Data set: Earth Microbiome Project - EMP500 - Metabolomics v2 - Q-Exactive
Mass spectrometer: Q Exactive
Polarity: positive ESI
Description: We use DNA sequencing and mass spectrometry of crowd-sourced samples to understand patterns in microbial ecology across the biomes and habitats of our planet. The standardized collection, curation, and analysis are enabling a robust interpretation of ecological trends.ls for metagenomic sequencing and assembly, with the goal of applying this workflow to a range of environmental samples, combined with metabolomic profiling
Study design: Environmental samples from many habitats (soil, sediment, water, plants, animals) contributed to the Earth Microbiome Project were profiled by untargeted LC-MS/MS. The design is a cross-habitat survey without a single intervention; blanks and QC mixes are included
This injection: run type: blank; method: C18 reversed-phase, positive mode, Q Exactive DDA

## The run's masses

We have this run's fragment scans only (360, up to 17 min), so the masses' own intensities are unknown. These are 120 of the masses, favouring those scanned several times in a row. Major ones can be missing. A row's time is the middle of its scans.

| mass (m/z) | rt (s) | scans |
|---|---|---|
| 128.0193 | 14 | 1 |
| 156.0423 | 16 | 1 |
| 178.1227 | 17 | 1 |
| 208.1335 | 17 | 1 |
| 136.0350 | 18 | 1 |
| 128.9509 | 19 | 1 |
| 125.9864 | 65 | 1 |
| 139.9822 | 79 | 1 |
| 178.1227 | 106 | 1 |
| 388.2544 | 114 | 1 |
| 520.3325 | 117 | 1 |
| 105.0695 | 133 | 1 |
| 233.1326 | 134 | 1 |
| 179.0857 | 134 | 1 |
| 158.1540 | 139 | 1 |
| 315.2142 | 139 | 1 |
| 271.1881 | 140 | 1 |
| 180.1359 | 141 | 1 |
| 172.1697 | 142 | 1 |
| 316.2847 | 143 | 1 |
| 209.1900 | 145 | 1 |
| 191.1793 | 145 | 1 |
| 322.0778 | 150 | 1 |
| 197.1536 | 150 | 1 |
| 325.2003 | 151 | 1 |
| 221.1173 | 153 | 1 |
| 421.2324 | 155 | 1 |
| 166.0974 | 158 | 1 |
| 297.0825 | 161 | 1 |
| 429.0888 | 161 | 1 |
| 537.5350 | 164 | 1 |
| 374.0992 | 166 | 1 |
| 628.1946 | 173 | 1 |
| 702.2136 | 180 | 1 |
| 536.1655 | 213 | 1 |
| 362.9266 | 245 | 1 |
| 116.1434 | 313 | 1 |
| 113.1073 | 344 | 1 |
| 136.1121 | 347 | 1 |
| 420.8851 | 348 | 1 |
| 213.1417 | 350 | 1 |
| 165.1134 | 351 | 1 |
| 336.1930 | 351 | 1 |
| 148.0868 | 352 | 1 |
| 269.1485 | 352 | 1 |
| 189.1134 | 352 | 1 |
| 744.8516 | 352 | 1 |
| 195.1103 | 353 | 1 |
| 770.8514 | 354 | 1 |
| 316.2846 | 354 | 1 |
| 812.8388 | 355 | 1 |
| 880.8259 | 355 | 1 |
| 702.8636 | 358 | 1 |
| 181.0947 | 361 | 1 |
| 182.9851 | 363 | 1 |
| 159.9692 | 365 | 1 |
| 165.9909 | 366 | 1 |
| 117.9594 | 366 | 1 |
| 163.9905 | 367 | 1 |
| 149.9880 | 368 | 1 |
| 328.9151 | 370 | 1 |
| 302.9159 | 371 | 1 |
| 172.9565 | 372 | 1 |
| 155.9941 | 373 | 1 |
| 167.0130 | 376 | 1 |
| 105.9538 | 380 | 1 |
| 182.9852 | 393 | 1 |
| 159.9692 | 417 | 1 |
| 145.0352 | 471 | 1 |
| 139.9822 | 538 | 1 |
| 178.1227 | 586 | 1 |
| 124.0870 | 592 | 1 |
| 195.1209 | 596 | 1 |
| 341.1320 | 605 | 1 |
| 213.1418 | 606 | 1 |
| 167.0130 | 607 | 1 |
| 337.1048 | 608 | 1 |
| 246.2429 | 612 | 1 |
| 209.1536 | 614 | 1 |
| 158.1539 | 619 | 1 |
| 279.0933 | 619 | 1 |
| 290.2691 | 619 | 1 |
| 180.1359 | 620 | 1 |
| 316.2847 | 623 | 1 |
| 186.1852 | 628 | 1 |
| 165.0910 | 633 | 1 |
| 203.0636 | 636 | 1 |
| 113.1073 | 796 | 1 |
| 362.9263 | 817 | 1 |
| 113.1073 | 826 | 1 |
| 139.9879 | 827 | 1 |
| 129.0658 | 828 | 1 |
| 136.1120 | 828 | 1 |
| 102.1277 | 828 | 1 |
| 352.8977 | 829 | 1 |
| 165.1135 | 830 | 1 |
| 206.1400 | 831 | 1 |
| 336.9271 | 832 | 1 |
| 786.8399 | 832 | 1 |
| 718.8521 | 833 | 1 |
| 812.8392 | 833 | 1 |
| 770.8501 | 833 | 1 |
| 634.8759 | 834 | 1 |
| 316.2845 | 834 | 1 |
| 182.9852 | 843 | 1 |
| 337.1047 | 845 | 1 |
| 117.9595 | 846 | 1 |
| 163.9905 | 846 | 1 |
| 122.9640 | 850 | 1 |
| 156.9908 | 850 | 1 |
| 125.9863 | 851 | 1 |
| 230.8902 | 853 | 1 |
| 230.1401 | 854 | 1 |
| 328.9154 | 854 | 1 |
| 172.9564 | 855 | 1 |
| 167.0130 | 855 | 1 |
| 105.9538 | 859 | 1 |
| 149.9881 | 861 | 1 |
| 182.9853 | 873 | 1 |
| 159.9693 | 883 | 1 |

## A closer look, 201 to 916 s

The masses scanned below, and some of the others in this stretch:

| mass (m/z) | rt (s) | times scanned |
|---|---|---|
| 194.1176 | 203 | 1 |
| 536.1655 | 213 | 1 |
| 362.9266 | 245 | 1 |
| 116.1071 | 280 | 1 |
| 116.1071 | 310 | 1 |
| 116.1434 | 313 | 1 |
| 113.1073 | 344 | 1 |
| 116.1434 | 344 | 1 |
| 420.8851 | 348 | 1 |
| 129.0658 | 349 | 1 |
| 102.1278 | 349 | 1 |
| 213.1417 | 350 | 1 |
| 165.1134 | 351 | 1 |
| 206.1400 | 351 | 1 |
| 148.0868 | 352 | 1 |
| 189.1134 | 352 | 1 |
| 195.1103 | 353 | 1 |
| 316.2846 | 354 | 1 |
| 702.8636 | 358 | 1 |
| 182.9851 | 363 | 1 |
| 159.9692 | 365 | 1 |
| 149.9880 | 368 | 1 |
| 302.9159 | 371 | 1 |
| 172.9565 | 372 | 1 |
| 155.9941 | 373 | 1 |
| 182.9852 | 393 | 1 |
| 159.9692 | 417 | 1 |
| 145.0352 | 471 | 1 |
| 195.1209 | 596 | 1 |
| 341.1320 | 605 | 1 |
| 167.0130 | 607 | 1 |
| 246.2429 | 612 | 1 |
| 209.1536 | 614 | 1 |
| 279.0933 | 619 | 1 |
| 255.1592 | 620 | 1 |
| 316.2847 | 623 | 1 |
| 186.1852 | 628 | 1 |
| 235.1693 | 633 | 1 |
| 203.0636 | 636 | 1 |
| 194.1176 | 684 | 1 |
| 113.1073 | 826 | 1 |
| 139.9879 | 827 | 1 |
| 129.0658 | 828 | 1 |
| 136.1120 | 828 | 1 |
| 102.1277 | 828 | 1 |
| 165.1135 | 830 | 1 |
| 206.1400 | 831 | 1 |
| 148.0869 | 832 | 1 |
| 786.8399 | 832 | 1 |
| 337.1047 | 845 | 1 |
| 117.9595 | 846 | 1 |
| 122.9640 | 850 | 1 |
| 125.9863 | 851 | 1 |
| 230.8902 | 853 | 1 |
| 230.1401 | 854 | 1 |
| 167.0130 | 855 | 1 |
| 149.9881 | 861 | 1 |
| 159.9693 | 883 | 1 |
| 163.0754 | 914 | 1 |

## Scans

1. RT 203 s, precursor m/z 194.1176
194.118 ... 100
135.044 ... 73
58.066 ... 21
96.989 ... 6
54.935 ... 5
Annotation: Likely formula C11H15NO2 ([M+H]+, ion C11H16NO2+). Confidence 0.91.
Peaks:
- 58.066 C3H8N+ loss of C8H8O2
- 135.044 C8H7O2+ loss of C3H9N
- 194.118 C11H16NO2+ precursor
Possible structures for C11H15NO2 [M+H]+ (probability):
- 1,3-Benzodioxolylbutanamine, CCC(N)Cc1ccc2c(c1)OCO2, p=0.12
- CNC(C)Cc1cccc(C(=O)O)c1 (in silico), p=0.06
- 3-[[ethyl(methyl)amino]methyl]benzoic acid, CCN(C)Cc1cccc(C(=O)O)c1, p=0.05
- other, p=0.77

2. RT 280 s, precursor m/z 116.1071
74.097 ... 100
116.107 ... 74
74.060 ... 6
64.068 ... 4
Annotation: The ion is C6H14NO+. Confidence 0.99. Likely class: Carboxylic acids and derivatives.
Peaks:
- 74.060 C3H8NO+ loss of C3H6
- 74.097 C4H12N+ loss of C2H2O
- 116.107 C6H14NO+ precursor

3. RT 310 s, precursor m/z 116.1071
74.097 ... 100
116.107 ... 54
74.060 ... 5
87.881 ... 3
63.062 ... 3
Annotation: The ion is C6H14NO+. Confidence 1.00.
Peaks:
- 74.060 C3H8NO+ loss of C3H6
- 74.097 C4H12N+ loss of C2H2O
- 116.107 C6H14NO+ precursor

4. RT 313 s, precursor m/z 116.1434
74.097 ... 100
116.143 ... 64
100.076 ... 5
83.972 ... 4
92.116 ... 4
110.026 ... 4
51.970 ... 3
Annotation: Likely formula C7H17N ([M+H]+, ion C7H18N+). Confidence 0.99.
Peaks:
- 74.097 C4H12N+ loss of C3H6
- 116.143 C7H18N+ precursor
Possible structures for C7H17N [M+H]+ (probability):
- Tuaminoheptane, CCCCCC(C)N, p=0.41
- CCCN(CC)CC, p=0.08
- Heptylamine, CCCCCCCN, p=0.05
- other, p=0.46

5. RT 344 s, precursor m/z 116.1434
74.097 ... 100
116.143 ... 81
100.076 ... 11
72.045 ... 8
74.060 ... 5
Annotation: Likely formula C7H17N ([M+H]+, ion C7H18N+). Confidence 0.96.
Peaks:
- 74.097 C4H12N+ loss of C3H6
- 116.143 C7H18N+ precursor

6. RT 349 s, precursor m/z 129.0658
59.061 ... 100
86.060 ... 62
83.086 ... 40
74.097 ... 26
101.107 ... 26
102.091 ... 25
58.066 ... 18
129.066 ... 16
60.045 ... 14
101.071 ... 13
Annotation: The ion is C5H9N2O2+. Confidence 1.00.
Peaks:
- 58.066 C3H8N+ loss of C2HNO2
- 59.061 C2H7N2+ loss of C3H2O2
- 60.045 C2H6NO+ loss of C3H3NO
- 86.060 C4H8NO+ loss of HNCO
- 101.071 C4H9N2O+ loss of CO
- 129.066 C5H9N2O2+ precursor

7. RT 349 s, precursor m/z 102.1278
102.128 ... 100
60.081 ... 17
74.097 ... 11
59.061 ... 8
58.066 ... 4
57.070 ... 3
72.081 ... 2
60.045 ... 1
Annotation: The ion is C6H16N+. Confidence 1.00. Likely class: Organonitrogen compounds.
Peaks:
- 57.070 C4H9+ loss of C2H7N
- 58.066 C3H8N+ loss of C3H8
- 60.081 C3H10N+ loss of C3H6
- 72.081 C4H10N+ loss of C2H6
- 74.097 C4H12N+ loss of C2H4
- 102.128 C6H16N+ precursor

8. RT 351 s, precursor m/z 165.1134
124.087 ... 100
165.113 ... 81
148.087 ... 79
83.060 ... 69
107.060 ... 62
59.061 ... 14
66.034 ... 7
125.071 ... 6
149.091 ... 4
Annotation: The ion is C8H13N4+. Confidence 1.00.
Peaks:
- 59.061 C2H7N2+ loss of C6H6N2
- 66.034 C4H4N+ loss of C4H9N3
- 83.060 C4H7N2+ loss of C4H6N2
- 107.060 C6H7N2+ loss of C2H6N2
- 124.087 C6H10N3+ loss of C2H3N
- 148.087 C8H10N3+ loss of NH3
- 165.113 C8H13N4+ precursor

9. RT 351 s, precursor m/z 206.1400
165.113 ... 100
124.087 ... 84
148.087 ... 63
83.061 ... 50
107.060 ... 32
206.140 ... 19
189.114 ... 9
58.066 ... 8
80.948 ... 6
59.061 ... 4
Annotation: The ion is C10H16N5+. Confidence 1.00.
Peaks:
- 58.066 C3H8N+ loss of C7H8N4
- 83.061 C4H7N2+ loss of C6H9N3
- 107.060 C6H7N2+ loss of C4H9N3
- 124.087 C6H10N3+ loss of C4H6N2
- 148.087 C8H10N3+ loss of C2H6N2
- 165.113 C8H13N4+ loss of C2H3N
- 189.114 C10H13N4+ loss of NH3
- 206.140 C10H16N5+ precursor

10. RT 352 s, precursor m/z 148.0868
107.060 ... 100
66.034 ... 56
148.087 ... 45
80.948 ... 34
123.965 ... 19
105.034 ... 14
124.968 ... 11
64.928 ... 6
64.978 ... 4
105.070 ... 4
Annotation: The ion is C8H10N3+. Confidence 1.00.
Peaks:
- 66.034 C4H4N+ loss of C4H6N2
- 107.060 C6H7N2+ loss of C2H3N
- 148.087 C8H10N3+ precursor

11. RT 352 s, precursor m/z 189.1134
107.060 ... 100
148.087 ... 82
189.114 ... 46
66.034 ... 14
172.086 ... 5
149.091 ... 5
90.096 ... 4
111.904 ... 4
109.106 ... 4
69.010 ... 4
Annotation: The ion is C10H13N4+. Confidence 0.99.
Peaks:
- 66.034 C4H4N+ loss of C6H9N3
- 107.060 C6H7N2+ loss of C4H6N2
- 148.087 C8H10N3+ loss of C2H3N
- 172.086 C10H10N3+ loss of NH3
- 189.114 C10H13N4+ precursor

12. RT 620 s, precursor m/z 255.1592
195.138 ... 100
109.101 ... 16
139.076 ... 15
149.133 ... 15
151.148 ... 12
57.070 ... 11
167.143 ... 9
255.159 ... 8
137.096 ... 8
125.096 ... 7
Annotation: Likely formula C14H22O4 ([M+H]+, ion C14H23O4+). Confidence 0.90.
Peaks:
- 57.070 C4H9+ loss of C10H14O4
- 109.101 C8H13+ loss of C6H10O4
- 125.096 C8H13O+ loss of C6H10O3
- 137.096 C9H13O+ loss of C5H10O3
- 139.076 C8H11O2+ loss of C6H12O2
- 149.133 C11H17+ loss of C3H6O4
- 151.148 C11H19+ loss of C3H4O4
- 167.143 C11H19O+ loss of C3H4O3
- 195.138 C12H19O2+ loss of C2H4O2
- 255.159 C14H23O4+ precursor

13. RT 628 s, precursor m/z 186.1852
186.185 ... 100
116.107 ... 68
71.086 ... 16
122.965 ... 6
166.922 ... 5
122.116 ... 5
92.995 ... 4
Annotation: Likely formula C11H23NO ([M+H]+, ion C11H24NO+). Confidence 0.93.
Peaks:
- 71.086 C5H11+ loss of C6H13NO
- 116.107 C6H14NO+ loss of C5H10
- 186.185 C11H24NO+ precursor
Possible structures for C11H23NO [M+H]+ (probability):
- CCC(C)CNC(=O)C(C)C(C)C (in silico), p=0.12
- N-[(2S)-2-methylbutyl]hexanamide, CCCCCC(=O)NCC(C)CC, p=0.08
- 3-methyl-N-(2-methylbutyl)pentanamide, CCC(C)CNC(=O)CC(C)CC, p=0.08
- N-pentylhexanamide, CCCCCNC(=O)CCCCC, p=0.07
- other, p=0.65

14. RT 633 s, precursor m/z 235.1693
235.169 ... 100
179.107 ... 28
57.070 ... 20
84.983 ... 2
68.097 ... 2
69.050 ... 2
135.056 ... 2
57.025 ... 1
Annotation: Likely formula C15H22O2 ([M+H]+, ion C15H23O2+). Confidence 0.96.
Peaks:
- 57.070 C4H9+ loss of C11H14O2
- 179.107 C11H15O2+ loss of C4H8
- 235.169 C15H23O2+ precursor
Possible structures for C15H22O2 [M+H]+ (probability):
- 3,5-Ditert-butyl-4-hydroxybenzaldehyde, CC(C)(C)c1cc(C=O)cc(C(C)(C)C)c1O, p=0.47
- 3,5-Di-tert-butylsalicylaldehyde, CC(C)(C)c1cc(C=O)c(O)c(C(C)(C)C)c1, p=0.06
- other, p=0.47

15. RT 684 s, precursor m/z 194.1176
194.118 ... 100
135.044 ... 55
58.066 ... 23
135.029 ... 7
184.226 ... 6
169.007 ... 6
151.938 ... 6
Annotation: The ion is C11H16NO2+. Confidence 1.00.
Peaks:
- 58.066 C3H8N+ loss of C8H8O2
- 135.044 C8H7O2+ loss of C3H9N
- 194.118 C11H16NO2+ precursor
Possible structures for C11H16NO2 [M]+ (probability):
- (4-carboxyphenyl)methyl-trimethylazanium, C[N+](C)(C)Cc1ccc(C(=O)O)cc1, p=0.29
- other, p=0.71

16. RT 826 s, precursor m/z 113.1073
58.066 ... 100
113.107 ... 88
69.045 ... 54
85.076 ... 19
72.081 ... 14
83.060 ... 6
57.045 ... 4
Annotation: Likely formula C6H12N2 ([M+H]+, ion C6H13N2+). Confidence 0.81. Likely class: Organonitrogen compounds.
Peaks:
- 58.066 C3H8N+ loss of C3H5N
- 69.045 C3H5N2+ loss of C3H8
- 72.081 C4H10N+ loss of C2H3N
- 83.060 C4H7N2+ loss of C2H6
- 85.076 C4H9N2+ loss of C2H4
- 113.107 C6H13N2+ precursor
Possible structures for C6H13N2 [M]+ (probability):
- cyanomethyl-ethyl-dimethylazanium, CC[N+](C)(C)CC#N, p=0.15
- other, p=0.85

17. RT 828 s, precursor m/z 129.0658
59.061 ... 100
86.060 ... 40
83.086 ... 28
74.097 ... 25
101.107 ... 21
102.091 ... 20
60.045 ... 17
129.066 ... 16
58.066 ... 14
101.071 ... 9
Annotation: The ion is C5H9N2O2+. Confidence 1.00.
Peaks:
- 58.066 C3H8N+ loss of C2HNO2
- 59.061 C2H7N2+ loss of C3H2O2
- 60.045 C2H6NO+ loss of C3H3NO
- 86.060 C4H8NO+ loss of HNCO
- 101.071 C4H9N2O+ loss of CO
- 129.066 C5H9N2O2+ precursor

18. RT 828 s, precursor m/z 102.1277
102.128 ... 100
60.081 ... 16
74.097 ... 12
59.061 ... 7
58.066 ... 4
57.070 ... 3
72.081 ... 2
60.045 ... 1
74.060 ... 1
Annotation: The ion is C6H16N+. Confidence 1.00.
Peaks:
- 57.070 C4H9+ loss of C2H7N
- 58.066 C3H8N+ loss of C3H8
- 60.081 C3H10N+ loss of C3H6
- 72.081 C4H10N+ loss of C2H6
- 74.097 C4H12N+ loss of C2H4
- 102.128 C6H16N+ precursor

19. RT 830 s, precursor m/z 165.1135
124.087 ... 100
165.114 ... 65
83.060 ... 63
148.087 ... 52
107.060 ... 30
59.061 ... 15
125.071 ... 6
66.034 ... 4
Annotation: The ion is C8H13N4+. Confidence 1.00.
Peaks:
- 59.061 C2H7N2+ loss of C6H6N2
- 83.060 C4H7N2+ loss of C4H6N2
- 107.060 C6H7N2+ loss of C2H6N2
- 124.087 C6H10N3+ loss of C2H3N
- 148.087 C8H10N3+ loss of NH3
- 165.114 C8H13N4+ precursor

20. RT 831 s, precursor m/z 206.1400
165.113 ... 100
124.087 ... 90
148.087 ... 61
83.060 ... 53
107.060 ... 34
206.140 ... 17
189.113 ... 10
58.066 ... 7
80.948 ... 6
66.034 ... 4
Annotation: The ion is C10H16N5+. Confidence 1.00.
Peaks:
- 58.066 C3H8N+ loss of C7H8N4
- 83.060 C4H7N2+ loss of C6H9N3
- 107.060 C6H7N2+ loss of C4H9N3
- 124.087 C6H10N3+ loss of C4H6N2
- 148.087 C8H10N3+ loss of C2H6N2
- 165.113 C8H13N4+ loss of C2H3N
- 189.113 C10H13N4+ loss of NH3
- 206.140 C10H16N5+ precursor

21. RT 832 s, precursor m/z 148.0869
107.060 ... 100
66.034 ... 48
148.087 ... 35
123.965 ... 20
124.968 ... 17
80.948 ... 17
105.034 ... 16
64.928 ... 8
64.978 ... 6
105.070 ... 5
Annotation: The ion is C8H10N3+. Confidence 1.00.
Peaks:
- 66.034 C4H4N+ loss of C4H6N2
- 107.060 C6H7N2+ loss of C2H3N
- 148.087 C8H10N3+ precursor

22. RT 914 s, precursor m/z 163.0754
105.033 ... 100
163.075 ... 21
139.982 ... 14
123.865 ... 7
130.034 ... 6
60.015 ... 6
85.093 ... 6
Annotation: Likely formula C10H10O2 ([M+H]+, ion C10H11O2+). Confidence 0.97.
Peaks:
- 105.033 C7H5O+ loss of C3H6O
- 163.075 C10H11O2+ precursor
Possible structures for C10H10O2 [M+H]+ (probability):
- Allyl benzoate, C=CCOC(=O)c1ccccc1, p=0.31
- Benzoylacetone, CC(=O)CC(=O)c1ccccc1, p=0.12
- 1-hexa-1,3,5-triynoxybutan-2-ol, C#CC#CC#COCC(O)CC, p=0.12
- other, p=0.45

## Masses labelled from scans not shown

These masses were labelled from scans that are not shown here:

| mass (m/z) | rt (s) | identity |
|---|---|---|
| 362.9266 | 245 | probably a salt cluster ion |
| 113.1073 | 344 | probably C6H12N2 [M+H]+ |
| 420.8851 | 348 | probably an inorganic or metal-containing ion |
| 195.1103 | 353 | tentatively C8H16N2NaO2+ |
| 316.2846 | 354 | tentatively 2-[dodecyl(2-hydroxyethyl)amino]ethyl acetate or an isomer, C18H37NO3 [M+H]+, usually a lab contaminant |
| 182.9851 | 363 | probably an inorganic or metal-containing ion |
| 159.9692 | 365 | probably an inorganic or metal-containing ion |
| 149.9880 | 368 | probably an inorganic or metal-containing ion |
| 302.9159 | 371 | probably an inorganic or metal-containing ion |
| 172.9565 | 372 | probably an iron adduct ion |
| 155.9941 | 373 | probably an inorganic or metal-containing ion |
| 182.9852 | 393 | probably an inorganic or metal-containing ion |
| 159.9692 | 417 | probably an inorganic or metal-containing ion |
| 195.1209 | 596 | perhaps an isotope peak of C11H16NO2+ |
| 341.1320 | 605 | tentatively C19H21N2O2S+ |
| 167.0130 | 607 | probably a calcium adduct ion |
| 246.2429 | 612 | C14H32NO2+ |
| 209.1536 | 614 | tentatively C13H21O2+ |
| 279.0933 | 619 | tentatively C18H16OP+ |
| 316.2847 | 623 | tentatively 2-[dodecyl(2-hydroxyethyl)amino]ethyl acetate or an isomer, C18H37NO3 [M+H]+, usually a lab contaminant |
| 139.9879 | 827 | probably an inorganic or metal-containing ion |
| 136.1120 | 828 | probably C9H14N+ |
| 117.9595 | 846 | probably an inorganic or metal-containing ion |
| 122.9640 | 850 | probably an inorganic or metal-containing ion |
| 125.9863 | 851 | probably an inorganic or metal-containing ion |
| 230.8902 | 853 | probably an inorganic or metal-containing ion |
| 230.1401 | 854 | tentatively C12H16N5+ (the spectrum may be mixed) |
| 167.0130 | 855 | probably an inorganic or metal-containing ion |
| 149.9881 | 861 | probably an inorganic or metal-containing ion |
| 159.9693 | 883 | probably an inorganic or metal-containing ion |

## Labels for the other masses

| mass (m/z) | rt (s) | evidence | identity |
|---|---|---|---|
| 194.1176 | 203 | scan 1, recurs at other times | probably C11H15NO2 [M+H]+ (perhaps background, or a peak's tail) |
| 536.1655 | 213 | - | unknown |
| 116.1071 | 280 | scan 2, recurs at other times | C6H14NO+ (perhaps background, or a peak's tail) |
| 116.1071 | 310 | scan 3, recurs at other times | C6H14NO+ (perhaps background, or a peak's tail) |
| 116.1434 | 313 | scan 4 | probably C7H17N [M+H]+ |
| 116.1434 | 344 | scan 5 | probably C7H17N [M+H]+ |
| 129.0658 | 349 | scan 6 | C5H9N2O2+ |
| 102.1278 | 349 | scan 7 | C6H16N+ |
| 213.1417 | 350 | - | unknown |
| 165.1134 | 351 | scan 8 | C8H13N4+ |
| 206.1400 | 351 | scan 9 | C10H16N5+ |
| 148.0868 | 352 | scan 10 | C8H10N3+ |
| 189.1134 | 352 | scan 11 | C10H13N4+ |
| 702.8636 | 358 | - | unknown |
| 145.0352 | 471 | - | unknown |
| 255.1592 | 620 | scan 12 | probably C14H22O4 [M+H]+ |
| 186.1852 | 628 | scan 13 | probably C11H23NO [M+H]+ |
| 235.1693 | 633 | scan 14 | probably C15H22O2 [M+H]+ |
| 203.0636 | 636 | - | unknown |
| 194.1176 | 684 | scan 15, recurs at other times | C11H16NO2+ (perhaps background, or a peak's tail) |
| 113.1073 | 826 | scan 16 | probably C6H12N2 [M+H]+ |
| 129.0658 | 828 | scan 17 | C5H9N2O2+ |
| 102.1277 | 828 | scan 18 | C6H16N+ |
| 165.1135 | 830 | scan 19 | C8H13N4+ |
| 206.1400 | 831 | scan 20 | C10H16N5+ |
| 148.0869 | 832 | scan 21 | C8H10N3+ |
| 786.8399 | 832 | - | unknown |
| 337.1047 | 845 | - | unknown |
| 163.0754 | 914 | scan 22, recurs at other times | probably C10H10O2 [M+H]+ (perhaps background, or a peak's tail) |